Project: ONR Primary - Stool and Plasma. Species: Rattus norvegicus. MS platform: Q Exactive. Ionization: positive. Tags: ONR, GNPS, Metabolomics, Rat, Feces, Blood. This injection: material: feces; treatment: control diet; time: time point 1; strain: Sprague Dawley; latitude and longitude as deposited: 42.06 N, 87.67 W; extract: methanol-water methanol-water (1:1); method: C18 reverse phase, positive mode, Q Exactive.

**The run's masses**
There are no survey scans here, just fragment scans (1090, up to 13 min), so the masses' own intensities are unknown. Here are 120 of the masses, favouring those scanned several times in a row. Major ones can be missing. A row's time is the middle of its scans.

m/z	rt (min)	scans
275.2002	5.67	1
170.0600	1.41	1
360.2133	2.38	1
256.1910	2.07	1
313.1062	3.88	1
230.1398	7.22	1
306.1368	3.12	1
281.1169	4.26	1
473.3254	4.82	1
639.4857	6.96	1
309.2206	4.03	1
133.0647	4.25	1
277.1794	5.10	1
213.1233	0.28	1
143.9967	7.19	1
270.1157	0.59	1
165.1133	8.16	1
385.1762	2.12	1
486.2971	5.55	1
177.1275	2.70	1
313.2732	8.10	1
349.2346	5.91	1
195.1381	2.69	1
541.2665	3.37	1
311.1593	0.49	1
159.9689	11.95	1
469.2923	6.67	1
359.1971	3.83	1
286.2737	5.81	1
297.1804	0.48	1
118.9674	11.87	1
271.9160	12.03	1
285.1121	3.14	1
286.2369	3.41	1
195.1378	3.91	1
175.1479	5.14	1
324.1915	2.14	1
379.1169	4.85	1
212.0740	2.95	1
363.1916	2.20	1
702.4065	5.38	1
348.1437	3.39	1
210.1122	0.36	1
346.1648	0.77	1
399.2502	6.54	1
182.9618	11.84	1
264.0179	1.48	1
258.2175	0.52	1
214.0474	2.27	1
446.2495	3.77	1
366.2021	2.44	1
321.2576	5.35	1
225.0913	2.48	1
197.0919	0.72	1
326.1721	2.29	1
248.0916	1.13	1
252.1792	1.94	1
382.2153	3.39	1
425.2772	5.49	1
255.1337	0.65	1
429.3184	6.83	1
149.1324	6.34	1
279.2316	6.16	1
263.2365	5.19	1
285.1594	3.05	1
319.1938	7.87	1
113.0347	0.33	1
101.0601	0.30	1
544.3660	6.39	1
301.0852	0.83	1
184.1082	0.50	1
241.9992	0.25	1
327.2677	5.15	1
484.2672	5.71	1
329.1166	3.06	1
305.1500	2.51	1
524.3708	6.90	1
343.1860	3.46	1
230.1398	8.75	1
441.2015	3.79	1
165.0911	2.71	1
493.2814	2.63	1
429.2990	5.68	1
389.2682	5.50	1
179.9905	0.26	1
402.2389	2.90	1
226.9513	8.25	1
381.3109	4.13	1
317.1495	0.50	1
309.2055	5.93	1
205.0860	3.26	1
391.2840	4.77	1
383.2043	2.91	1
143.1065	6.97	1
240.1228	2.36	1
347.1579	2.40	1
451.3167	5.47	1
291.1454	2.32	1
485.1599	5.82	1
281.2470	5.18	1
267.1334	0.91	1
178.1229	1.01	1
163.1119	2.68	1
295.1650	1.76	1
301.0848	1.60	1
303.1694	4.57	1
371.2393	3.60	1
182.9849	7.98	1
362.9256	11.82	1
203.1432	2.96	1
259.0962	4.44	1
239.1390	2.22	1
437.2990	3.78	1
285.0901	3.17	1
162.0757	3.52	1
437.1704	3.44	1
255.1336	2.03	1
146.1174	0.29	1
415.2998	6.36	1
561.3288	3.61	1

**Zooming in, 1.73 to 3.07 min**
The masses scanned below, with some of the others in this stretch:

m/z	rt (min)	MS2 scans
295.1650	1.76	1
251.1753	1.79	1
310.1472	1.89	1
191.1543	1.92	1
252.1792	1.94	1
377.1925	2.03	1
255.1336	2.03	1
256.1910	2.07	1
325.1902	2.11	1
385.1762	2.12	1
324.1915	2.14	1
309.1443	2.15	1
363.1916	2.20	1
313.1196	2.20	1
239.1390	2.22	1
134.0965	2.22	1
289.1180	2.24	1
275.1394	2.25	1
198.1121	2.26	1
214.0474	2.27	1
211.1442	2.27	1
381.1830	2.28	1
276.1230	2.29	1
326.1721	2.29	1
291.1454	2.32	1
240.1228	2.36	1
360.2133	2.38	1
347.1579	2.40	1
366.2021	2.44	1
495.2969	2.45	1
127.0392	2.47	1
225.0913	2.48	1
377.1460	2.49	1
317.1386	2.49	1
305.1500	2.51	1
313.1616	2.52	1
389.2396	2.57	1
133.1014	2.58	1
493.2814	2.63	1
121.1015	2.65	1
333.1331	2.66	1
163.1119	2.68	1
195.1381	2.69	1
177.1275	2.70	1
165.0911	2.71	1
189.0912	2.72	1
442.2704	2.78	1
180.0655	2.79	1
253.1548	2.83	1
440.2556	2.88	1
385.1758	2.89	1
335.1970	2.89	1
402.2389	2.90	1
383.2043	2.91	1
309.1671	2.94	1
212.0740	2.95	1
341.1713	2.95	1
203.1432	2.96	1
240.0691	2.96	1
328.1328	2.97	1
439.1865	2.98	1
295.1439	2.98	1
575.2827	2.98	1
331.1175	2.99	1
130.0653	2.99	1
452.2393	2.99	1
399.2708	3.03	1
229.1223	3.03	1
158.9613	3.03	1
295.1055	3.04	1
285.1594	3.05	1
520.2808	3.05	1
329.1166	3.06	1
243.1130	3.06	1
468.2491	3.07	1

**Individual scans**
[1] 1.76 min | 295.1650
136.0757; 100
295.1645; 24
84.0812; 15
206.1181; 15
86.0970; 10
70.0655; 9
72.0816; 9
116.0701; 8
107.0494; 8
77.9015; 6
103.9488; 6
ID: Likely H-Tyr-Ile-OH, CCC(C)C(NC(=O)C(N)Cc1ccc(O)cc1)C(=O)O or a close isomer (C15H22N2O4, [M+H]+). Confidence 0.89. Likely class: Carboxylic acids and derivatives.
Peaks: m/z 70.0655 C4H8N+; m/z 72.0816 C4H10N+; m/z 84.0812 C5H10N+; m/z 86.0970 C5H12N+; m/z 107.0494 C7H7O+; m/z 116.0701 C5H10NO2+; m/z 136.0757 C8H10NO+; m/z 206.1181 C12H16NO2+ (C3H7NO2 lost); m/z 295.1645 C15H23N2O4+ (precursor)
Candidates for C15H22N2O4 [M+H]+, with the chance of each: H-Tyr-Ile-OH, CCC(C)C(NC(=O)C(N)Cc1ccc(O)cc1)C(=O)O, p=0.11; H-Tyr-Leu-OH, CC(C)CC(NC(=O)C(N)Cc1ccc(O)cc1)C(=O)O, p=0.09; not listed, p=0.80

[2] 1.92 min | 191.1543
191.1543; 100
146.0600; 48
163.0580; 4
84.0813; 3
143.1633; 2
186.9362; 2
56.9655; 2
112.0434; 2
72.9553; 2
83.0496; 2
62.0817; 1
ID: Small ions: 84.0813 C5H10N+. No formula scored well. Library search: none.

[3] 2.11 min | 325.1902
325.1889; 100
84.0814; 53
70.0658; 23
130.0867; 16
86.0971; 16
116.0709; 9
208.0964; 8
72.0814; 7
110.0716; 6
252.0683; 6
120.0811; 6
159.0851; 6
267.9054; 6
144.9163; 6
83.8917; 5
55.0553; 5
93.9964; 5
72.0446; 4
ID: Small ions: 130.0867 C6H12NO2+, 120.0811 C8H10N+, 116.0709 C5H10NO2+, 110.0716 C5H8N3+, 86.0971 C5H12N+, 84.0814 C5H10N+, 72.0814 C4H10N+, 72.0446 C3H6NO+. Often a marker: 86.0971 (leucine or isoleucine immonium), 84.0814 (lysine or pipecolate immonium); isomers are possible. No formula scored well. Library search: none.

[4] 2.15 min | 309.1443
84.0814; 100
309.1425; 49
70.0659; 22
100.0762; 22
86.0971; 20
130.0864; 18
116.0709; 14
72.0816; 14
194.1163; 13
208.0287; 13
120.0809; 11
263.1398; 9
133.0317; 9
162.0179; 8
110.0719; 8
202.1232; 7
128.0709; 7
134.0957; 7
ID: Ion formula probably C15H21N2O5+. This ion alone may not settle the call. Confidence 0.78.
Peaks: m/z 70.0659 C4H8N+; m/z 72.0816 C4H10N+; m/z 84.0814 C5H10N+; m/z 86.0971 C5H12N+; m/z 100.0762 C5H10NO+; m/z 116.0709 C5H10NO2+; m/z 120.0809 C8H10N+; m/z 128.0709 C6H10NO2+; m/z 130.0864 C6H12NO2+; m/z 134.0957 C9H12N+; m/z 202.1232 C13H16NO+; m/z 263.1398 C14H19N2O3+ (CH2O2 lost); m/z 309.1425 C15H21N2O5+ (precursor)

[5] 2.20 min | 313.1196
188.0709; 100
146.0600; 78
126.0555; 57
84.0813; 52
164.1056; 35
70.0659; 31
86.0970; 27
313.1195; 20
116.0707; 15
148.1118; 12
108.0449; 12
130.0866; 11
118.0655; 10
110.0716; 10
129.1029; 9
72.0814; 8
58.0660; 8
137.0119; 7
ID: Small ions: 148.1118 C10H14N+, 130.0866 C6H12NO2+, 129.1029 C6H13N2O+, 126.0555 C6H8NO2+, 118.0655 C8H8N+, 116.0707 C5H10NO2+, 110.0716 C5H8N3+, 108.0449 C6H6NO+, 86.0970 C5H12N+, 84.0813 C5H10N+, 72.0814 C4H10N+. Often a marker: 86.0970 (leucine or isoleucine immonium), 84.0813 (lysine or pipecolate immonium); isomers are possible. No formula scored well. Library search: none.

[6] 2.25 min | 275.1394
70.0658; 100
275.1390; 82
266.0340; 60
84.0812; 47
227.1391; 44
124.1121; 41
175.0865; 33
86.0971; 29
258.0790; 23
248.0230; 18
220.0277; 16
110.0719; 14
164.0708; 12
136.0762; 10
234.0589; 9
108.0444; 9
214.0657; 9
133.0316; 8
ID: Ion formula probably C15H19N2O3+. A better scan would help confirm this. Confidence 0.68.
Peaks: m/z 70.0658 C4H8N+; m/z 84.0812 C5H10N+; m/z 86.0971 C5H12N+; m/z 108.0444 C6H6NO+; m/z 124.1121 C8H14N+; m/z 136.0762 C8H10NO+; m/z 164.0708 C9H10NO2+; m/z 175.0865 C10H11N2O+; m/z 275.1390 C15H19N2O3+ (precursor)

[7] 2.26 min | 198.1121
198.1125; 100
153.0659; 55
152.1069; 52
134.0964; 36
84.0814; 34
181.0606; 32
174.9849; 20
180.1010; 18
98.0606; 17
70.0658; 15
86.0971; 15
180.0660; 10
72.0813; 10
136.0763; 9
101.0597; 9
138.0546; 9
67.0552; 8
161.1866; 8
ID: Composition C10H16NO3+; not identified further. Confidence 0.98.
Peaks: m/z 67.0552 C5H7+; m/z 70.0658 C4H8N+; m/z 72.0813 C4H10N+; m/z 84.0814 C5H10N+; m/z 86.0971 C5H12N+; m/z 98.0606 C5H8NO+; m/z 101.0597 C5H9O2+ (C5H7NO lost); m/z 134.0964 C9H12N+ (CH2O2 + H2O lost); m/z 136.0763 C8H10NO+ (C2H6O2 lost); m/z 138.0546 C7H8NO2+ (C3H8O lost); m/z 152.1069 C9H14NO+ (CH2O2 lost); m/z 198.1125 C10H16NO3+ (precursor)

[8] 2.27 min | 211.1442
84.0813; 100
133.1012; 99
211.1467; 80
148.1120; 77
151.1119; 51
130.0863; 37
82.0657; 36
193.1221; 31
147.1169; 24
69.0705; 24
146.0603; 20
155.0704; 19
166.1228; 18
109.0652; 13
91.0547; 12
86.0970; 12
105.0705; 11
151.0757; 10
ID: Precursor loses CH3NO to 166.1228. Candidate ion formulas, none certain: C11H19N2O2+, score 0.63. If C11H19N2O2+: assigned ions: 166.1228 C10H16NO+, 151.1119 C10H15O+, 151.0757 C9H11O2+, 148.1120 C10H14N+, 133.1012 C10H13+, 130.0863 C6H12NO2+, 109.0652 C7H9O+, 105.0705 C8H9+, 91.0547 C7H7+, 86.0970 C5H12N+, 84.0813 C5H10N+, 82.0657 C5H8N+, 69.0705 C5H9+. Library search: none.

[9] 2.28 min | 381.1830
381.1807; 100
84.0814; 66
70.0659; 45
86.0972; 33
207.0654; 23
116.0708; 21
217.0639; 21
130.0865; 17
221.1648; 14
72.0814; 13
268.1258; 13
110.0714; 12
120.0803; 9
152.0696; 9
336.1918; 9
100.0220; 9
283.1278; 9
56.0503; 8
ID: Ion formula probably C22H25N2O4+. Confidence 0.60.
Peaks: m/z 56.0503 C3H6N+; m/z 70.0659 C4H8N+; m/z 72.0814 C4H10N+; m/z 84.0814 C5H10N+; m/z 86.0972 C5H12N+; m/z 116.0708 C5H10NO2+; m/z 120.0803 C8H10N+; m/z 130.0865 C6H12NO2+; m/z 207.0654 C11H11O4+; m/z 268.1258 C21H16+•; m/z 381.1807 C22H25N2O4+ (precursor)

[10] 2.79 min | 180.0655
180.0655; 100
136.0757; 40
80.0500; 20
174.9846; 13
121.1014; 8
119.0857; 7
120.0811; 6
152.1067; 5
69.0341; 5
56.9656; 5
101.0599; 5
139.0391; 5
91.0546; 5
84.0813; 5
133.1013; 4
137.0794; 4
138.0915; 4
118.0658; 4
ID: Ion formula probably C9H10NO3+. Confidence 0.85.
Peaks: m/z 69.0341 C4H5O+; m/z 80.0500 C5H6N+; m/z 91.0546 C7H7+ (C2H3NO3 lost); m/z 118.0658 C8H8N+ (CH2O3 lost); m/z 136.0757 C8H10NO+ (CO2 lost); m/z 139.0391 C7H7O3+ (C2H3N lost); m/z 180.0655 C9H10NO3+ (precursor)

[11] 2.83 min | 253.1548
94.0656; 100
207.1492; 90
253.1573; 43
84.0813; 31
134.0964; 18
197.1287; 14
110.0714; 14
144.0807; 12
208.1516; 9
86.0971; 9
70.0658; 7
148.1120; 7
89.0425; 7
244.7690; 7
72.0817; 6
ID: C13H21N2O3+; most likely C13H20N2O3 as [M+H]+. No structure assigned. Confidence 0.74.
Peaks: m/z 70.0658 C4H8N+; m/z 72.0817 C4H10N+; m/z 84.0813 C5H10N+; m/z 86.0971 C5H12N+; m/z 94.0656 C6H8N+; m/z 134.0964 C9H12N+; m/z 144.0807 C10H10N+; m/z 148.1120 C10H14N+; m/z 197.1287 C10H17N2O2+ (C3H4O lost); m/z 207.1492 C12H19N2O+ (CH2O2 lost); m/z 253.1573 C13H21N2O3+ (precursor)

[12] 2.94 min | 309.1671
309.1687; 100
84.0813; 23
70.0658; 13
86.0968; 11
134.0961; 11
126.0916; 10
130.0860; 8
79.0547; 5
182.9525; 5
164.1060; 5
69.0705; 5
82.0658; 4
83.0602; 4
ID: Small ions: 130.0860 C6H12NO2+, 126.0916 C7H12NO+, 86.0968 C5H12N+, 84.0813 C5H10N+, 83.0602 C4H7N2+, 82.0658 C5H8N+, 79.0547 C6H7+, 70.0658 C4H8N+, 69.0705 C5H9+. Often a marker: 86.0968 (leucine or isoleucine immonium), 84.0813 (lysine or pipecolate immonium), 70.0658 (proline immonium); isomers are possible. No formula scored well. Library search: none.

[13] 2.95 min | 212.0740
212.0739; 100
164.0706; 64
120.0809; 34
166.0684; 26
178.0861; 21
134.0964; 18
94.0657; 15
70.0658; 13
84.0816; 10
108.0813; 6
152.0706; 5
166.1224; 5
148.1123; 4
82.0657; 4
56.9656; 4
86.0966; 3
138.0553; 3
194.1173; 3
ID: Ion formula probably C10H14NO2S+. Confidence 0.61.
Peaks: m/z 70.0658 C4H8N+; m/z 82.0657 C5H8N+; m/z 84.0816 C5H10N+; m/z 94.0657 C6H8N+; m/z 108.0813 C7H10N+; m/z 120.0809 C8H10N+ (C2H4O2S lost); m/z 134.0964 C9H12N+ (CH2O2S lost); m/z 138.0553 C7H8NO2+ (C3H6S lost); m/z 148.1123 C10H14N+ (O2S lost); m/z 152.0706 C8H10NO2+ (C2H4S lost); m/z 164.0706 C9H10NO2+ (CH4S lost); m/z 166.0684 C9H12NS+ (CH2O2 lost); m/z 178.0861 C10H12NO2+ (H2S lost); m/z 212.0739 C10H14NO2S+ (precursor)
Candidates for C10H13NO2S [M+H]+, with the chance of each: 2-anilino-4-sulfanylbutanoic acid, O=C(O)C(CCS)Nc1ccccc1, p=0.27; 3-phenyl-2-(sulfanylmethylamino)propanoic acid, O=C(O)C(Cc1ccccc1)NCS, p=0.17; not listed, p=0.56

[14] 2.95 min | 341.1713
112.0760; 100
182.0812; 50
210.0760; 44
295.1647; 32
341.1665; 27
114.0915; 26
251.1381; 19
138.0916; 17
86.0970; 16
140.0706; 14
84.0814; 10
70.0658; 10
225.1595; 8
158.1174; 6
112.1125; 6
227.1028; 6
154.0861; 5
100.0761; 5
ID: Ion formula probably C16H25N2O6+. Confidence 0.89.
Peaks: m/z 70.0658 C4H8N+; m/z 84.0814 C5H10N+; m/z 86.0970 C5H12N+; m/z 100.0761 C5H10NO+; m/z 112.0760 C6H10NO+; m/z 112.1125 C7H14N+; m/z 114.0915 C6H12NO+; m/z 138.0916 C8H12NO+; m/z 140.0706 C7H10NO2+; m/z 154.0861 C8H12NO2+; m/z 158.1174 C8H16NO2+; m/z 182.0812 C9H12NO3+; m/z 210.0760 C10H12NO4+; m/z 225.1595 C12H21N2O2+; m/z 227.1028 C10H15N2O4+

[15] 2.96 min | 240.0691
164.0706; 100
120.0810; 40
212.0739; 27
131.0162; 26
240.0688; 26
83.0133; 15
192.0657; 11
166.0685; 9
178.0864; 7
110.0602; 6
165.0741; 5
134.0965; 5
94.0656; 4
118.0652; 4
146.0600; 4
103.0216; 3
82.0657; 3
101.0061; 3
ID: Ion formula probably C11H14NO3S+. Confidence 0.58.
Peaks: m/z 83.0133 C4H3O2+; m/z 110.0602 C6H8NO+; m/z 120.0810 C8H10N+; m/z 131.0162 C5H7O2S+; m/z 134.0965 C9H12N+; m/z 164.0706 C9H10NO2+ (C2H4OS lost); m/z 166.0685 C9H12NS+ (C2H2O3 lost); m/z 178.0864 C10H12NO2+ (CH2OS lost); m/z 192.0657 C10H10NO3+ (CH4S lost); m/z 212.0739 C10H14NO2S+ (CO lost); m/z 240.0688 C11H14NO3S+ (precursor)
Candidates for C11H13NO3S [M+H]+, with the chance of each: CSCCC1C(=O)OCc2ccc(C=O)n21, p=0.10; not listed, p=0.90

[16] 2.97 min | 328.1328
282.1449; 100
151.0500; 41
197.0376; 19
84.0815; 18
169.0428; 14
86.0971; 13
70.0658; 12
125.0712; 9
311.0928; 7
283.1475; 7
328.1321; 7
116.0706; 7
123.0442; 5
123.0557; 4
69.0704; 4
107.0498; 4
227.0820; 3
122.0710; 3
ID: Small ions: 151.0500 C7H7N2O2+, 125.0712 C6H9N2O+, 116.0706 C5H10NO2+, 86.0971 C5H12N+, 84.0815 C5H10N+. Often a marker: 84.0815 (lysine or pipecolate immonium); isomers are possible. No formula scored well. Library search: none.

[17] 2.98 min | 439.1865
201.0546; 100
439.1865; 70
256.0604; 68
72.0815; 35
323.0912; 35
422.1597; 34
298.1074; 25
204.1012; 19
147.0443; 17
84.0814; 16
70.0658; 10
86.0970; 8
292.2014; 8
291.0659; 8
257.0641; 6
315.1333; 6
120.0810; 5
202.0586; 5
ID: C24H27N2O6+; most likely C24H26N2O6 as [M+H]+. No structure assigned. Confidence 0.85.
Peaks: m/z 70.0658 C4H8N+; m/z 72.0815 C4H10N+; m/z 84.0814 C5H10N+; m/z 86.0970 C5H12N+; m/z 120.0810 C8H10N+; m/z 147.0443 C9H7O2+; m/z 201.0546 C12H9O3+; m/z 256.0604 C14H10NO4+; m/z 291.0659 C18H11O4+; m/z 298.1074 C17H16NO4+; m/z 323.0912 C19H15O5+; m/z 422.1597 C24H24NO6+ (NH3 lost); m/z 439.1865 C24H27N2O6+ (precursor)

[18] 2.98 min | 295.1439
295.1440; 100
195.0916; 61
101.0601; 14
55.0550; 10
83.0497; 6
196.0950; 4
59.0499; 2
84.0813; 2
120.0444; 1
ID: [M+H]+ of C18H18N2O2; best candidate, uncertain: 5-(2-phenylbenzimidazol-1-yl)pentanoic acid, O=C(O)CCCCn1c(-c2ccccc2)nc2ccccc21. Confidence 0.62.
Peaks: m/z 55.0550 C4H7+; m/z 83.0497 C5H7O+; m/z 101.0601 C5H9O2+; m/z 195.0916 C13H11N2+; m/z 295.1440 C18H19N2O2+ (precursor)
Candidates for C18H18N2O2 [M+H]+, with the chance of each: 5-(2-phenylbenzimidazol-1-yl)pentanoic acid, O=C(O)CCCCn1c(-c2ccccc2)nc2ccccc21, p=0.62; 5-(acridin-9-ylamino)pentanoic acid, O=C(O)CCCCNc1c2ccccc2nc2ccccc12, p=0.03; not listed, p=0.35

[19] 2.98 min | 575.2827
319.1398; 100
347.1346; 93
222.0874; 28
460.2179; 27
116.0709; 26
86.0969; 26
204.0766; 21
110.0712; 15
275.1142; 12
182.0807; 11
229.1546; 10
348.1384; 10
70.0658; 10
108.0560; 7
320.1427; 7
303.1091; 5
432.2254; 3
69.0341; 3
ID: Small ions: 116.0709 C5H10NO2+, 110.0712 C5H8N3+, 108.0560 C5H6N3+, 86.0969 C5H12N+. Often a marker: 86.0969 (leucine or isoleucine immonium); isomers are possible. No formula scored well. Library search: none.

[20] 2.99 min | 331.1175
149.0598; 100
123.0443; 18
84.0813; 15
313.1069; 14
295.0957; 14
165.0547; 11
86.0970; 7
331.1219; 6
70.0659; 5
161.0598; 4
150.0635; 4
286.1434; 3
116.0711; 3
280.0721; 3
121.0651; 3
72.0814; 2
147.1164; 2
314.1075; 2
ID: Precursor loses H2O to 313.1069. Small ions: 123.0443 C7H7O2+, 86.0970 C5H12N+, 84.0813 C5H10N+. Often a marker: 84.0813 (lysine or pipecolate immonium); isomers are possible. Candidate ion formulas, none certain: C10H25N2O6P2+, score 0.29. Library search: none.

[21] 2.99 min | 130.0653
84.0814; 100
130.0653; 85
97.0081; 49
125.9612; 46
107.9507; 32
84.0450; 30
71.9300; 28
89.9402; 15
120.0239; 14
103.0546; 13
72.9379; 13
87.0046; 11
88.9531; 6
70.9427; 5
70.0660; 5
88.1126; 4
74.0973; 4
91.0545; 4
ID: Ion formula probably C9H8N+. A better scan would help confirm this. Much of the strong signal is not assigned to this ion.

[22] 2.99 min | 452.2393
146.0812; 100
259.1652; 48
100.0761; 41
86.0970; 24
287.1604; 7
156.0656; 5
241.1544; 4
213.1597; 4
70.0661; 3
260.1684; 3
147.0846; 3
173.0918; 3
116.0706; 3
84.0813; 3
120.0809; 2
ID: C22H34N3O7+; most likely C22H33N3O7 as [M+H]+. No structure assigned. Confidence 0.90. Likely class: Carboxylic acids and derivatives.
Peaks: m/z 86.0970 C5H12N+; m/z 100.0761 C5H10NO+; m/z 146.0812 C6H12NO3+; m/z 156.0656 C7H10NO3+; m/z 213.1597 C11H21N2O2+; m/z 241.1544 C12H21N2O3+; m/z 259.1652 C12H23N2O4+; m/z 287.1604 C13H23N2O5+

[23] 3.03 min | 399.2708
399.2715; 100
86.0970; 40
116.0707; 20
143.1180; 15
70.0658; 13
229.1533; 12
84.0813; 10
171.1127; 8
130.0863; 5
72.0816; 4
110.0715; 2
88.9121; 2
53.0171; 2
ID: Small ions: 171.1127 C8H15N2O2+, 143.1180 C7H15N2O+, 130.0863 C6H12NO2+, 116.0707 C5H10NO2+, 110.0715 C5H8N3+, 86.0970 C5H12N+, 84.0813 C5H10N+, 70.0658 C4H8N+. Often a marker: 86.0970 (leucine or isoleucine immonium), 84.0813 (lysine or pipecolate immonium), 70.0658 (proline immonium); isomers are possible. Candidate ion formulas, none certain: C18H35N6O4+, score 0.39. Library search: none.

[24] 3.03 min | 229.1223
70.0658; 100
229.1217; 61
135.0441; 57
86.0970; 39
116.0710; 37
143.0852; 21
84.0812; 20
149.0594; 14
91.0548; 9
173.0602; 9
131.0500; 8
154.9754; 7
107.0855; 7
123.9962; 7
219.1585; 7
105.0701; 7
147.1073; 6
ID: Small ions: 107.0855 C8H11+, 105.0701 C8H9+, 91.0548 C7H7+, 86.0970 C5H12N+, 84.0812 C5H10N+, 70.0658 C4H8N+. Often a marker: 86.0970 (leucine or isoleucine immonium), 84.0812 (lysine or pipecolate immonium), 70.0658 (proline immonium); isomers are possible. No formula scored well. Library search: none.

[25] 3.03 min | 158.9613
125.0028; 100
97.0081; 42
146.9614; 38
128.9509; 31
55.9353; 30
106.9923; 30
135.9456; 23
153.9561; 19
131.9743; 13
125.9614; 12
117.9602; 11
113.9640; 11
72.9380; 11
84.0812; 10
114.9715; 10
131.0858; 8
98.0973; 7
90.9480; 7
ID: Reads as salt cluster ion. Confidence 0.80.

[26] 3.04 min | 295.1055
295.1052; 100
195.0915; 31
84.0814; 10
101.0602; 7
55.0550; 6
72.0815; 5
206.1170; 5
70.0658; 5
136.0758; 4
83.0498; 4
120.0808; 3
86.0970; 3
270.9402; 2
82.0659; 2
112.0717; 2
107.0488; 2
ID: C15H16N2NaO3+; most likely C15H16N2O3 as [M+Na]+. No structure assigned. This ion alone may not settle the call. Confidence 0.72.
Peaks: m/z 55.0550 C4H7+; m/z 70.0658 C4H8N+; m/z 72.0815 C4H10N+; m/z 82.0659 C5H8N+; m/z 83.0498 C5H7O+; m/z 84.0814 C5H10N+; m/z 86.0970 C5H12N+; m/z 101.0602 C5H9O2+; m/z 107.0488 C7H7O+; m/z 120.0808 C8H10N+; m/z 136.0758 C8H10NO+; m/z 195.0915 C13H11N2+; m/z 295.1052 C15H16N2NaO3+ (precursor)

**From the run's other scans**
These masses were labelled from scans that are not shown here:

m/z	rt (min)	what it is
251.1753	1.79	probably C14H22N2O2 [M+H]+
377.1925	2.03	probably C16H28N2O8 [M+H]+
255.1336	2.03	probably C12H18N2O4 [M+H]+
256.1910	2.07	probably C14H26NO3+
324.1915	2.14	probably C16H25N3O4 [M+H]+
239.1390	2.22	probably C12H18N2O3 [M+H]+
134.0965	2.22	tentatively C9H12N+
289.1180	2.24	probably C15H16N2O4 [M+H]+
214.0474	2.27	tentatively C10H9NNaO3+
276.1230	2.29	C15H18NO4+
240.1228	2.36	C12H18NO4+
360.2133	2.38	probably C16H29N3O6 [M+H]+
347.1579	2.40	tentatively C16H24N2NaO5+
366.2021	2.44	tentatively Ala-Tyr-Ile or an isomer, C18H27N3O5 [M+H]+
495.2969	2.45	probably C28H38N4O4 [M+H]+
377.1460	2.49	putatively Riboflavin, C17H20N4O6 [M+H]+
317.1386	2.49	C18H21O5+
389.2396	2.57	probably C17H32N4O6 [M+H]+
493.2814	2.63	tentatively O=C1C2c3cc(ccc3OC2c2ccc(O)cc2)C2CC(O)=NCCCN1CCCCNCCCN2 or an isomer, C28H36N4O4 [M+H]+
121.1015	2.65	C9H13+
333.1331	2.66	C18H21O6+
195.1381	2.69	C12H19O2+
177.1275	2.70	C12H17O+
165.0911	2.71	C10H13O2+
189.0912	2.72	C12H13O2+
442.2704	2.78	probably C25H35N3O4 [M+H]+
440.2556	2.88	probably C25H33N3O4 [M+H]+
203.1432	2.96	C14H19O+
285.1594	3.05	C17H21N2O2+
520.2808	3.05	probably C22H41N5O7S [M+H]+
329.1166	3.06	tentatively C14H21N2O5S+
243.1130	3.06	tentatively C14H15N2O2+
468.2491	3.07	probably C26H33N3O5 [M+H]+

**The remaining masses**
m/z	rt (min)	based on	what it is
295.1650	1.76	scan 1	likely H-Tyr-Ile-OH or an isomer, C15H22N2O4 [M+H]+
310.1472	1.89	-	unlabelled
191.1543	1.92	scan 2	unlabelled
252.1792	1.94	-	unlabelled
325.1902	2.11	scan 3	unlabelled
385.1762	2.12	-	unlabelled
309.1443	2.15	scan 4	tentatively C15H21N2O5+
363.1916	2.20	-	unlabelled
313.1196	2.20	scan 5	unlabelled
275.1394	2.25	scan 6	tentatively C15H19N2O3+
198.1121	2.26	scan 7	C10H16NO3+
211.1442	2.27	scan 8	unlabelled
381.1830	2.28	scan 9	tentatively C22H25N2O4+
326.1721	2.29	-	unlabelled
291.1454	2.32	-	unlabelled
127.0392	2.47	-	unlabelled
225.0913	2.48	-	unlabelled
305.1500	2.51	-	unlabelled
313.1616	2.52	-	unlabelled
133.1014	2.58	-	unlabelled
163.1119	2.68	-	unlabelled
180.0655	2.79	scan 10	tentatively C9H10NO3+
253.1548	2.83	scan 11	probably C13H20N2O3 [M+H]+
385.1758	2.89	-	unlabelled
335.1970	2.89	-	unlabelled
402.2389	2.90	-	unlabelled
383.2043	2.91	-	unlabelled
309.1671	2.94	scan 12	unlabelled
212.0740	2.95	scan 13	tentatively C10H14NO2S+
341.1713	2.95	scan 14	tentatively C16H25N2O6+
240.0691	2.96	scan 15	tentatively C11H14NO3S+
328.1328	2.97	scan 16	unlabelled
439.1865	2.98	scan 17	probably C24H26N2O6 [M+H]+
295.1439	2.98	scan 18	tentatively 5-(2-phenylbenzimidazol-1-yl)pentanoic acid, C18H18N2O2 [M+H]+
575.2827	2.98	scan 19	unlabelled
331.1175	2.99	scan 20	unlabelled
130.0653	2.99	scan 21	tentatively C9H8N+ (the spectrum may be mixed)
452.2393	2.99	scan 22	probably C22H33N3O7 [M+H]+
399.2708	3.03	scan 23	unlabelled
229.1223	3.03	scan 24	unlabelled
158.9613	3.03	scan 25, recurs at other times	probably a salt cluster ion (perhaps background, or a peak's tail)
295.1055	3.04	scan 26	probably C15H16N2O3 [M+Na]+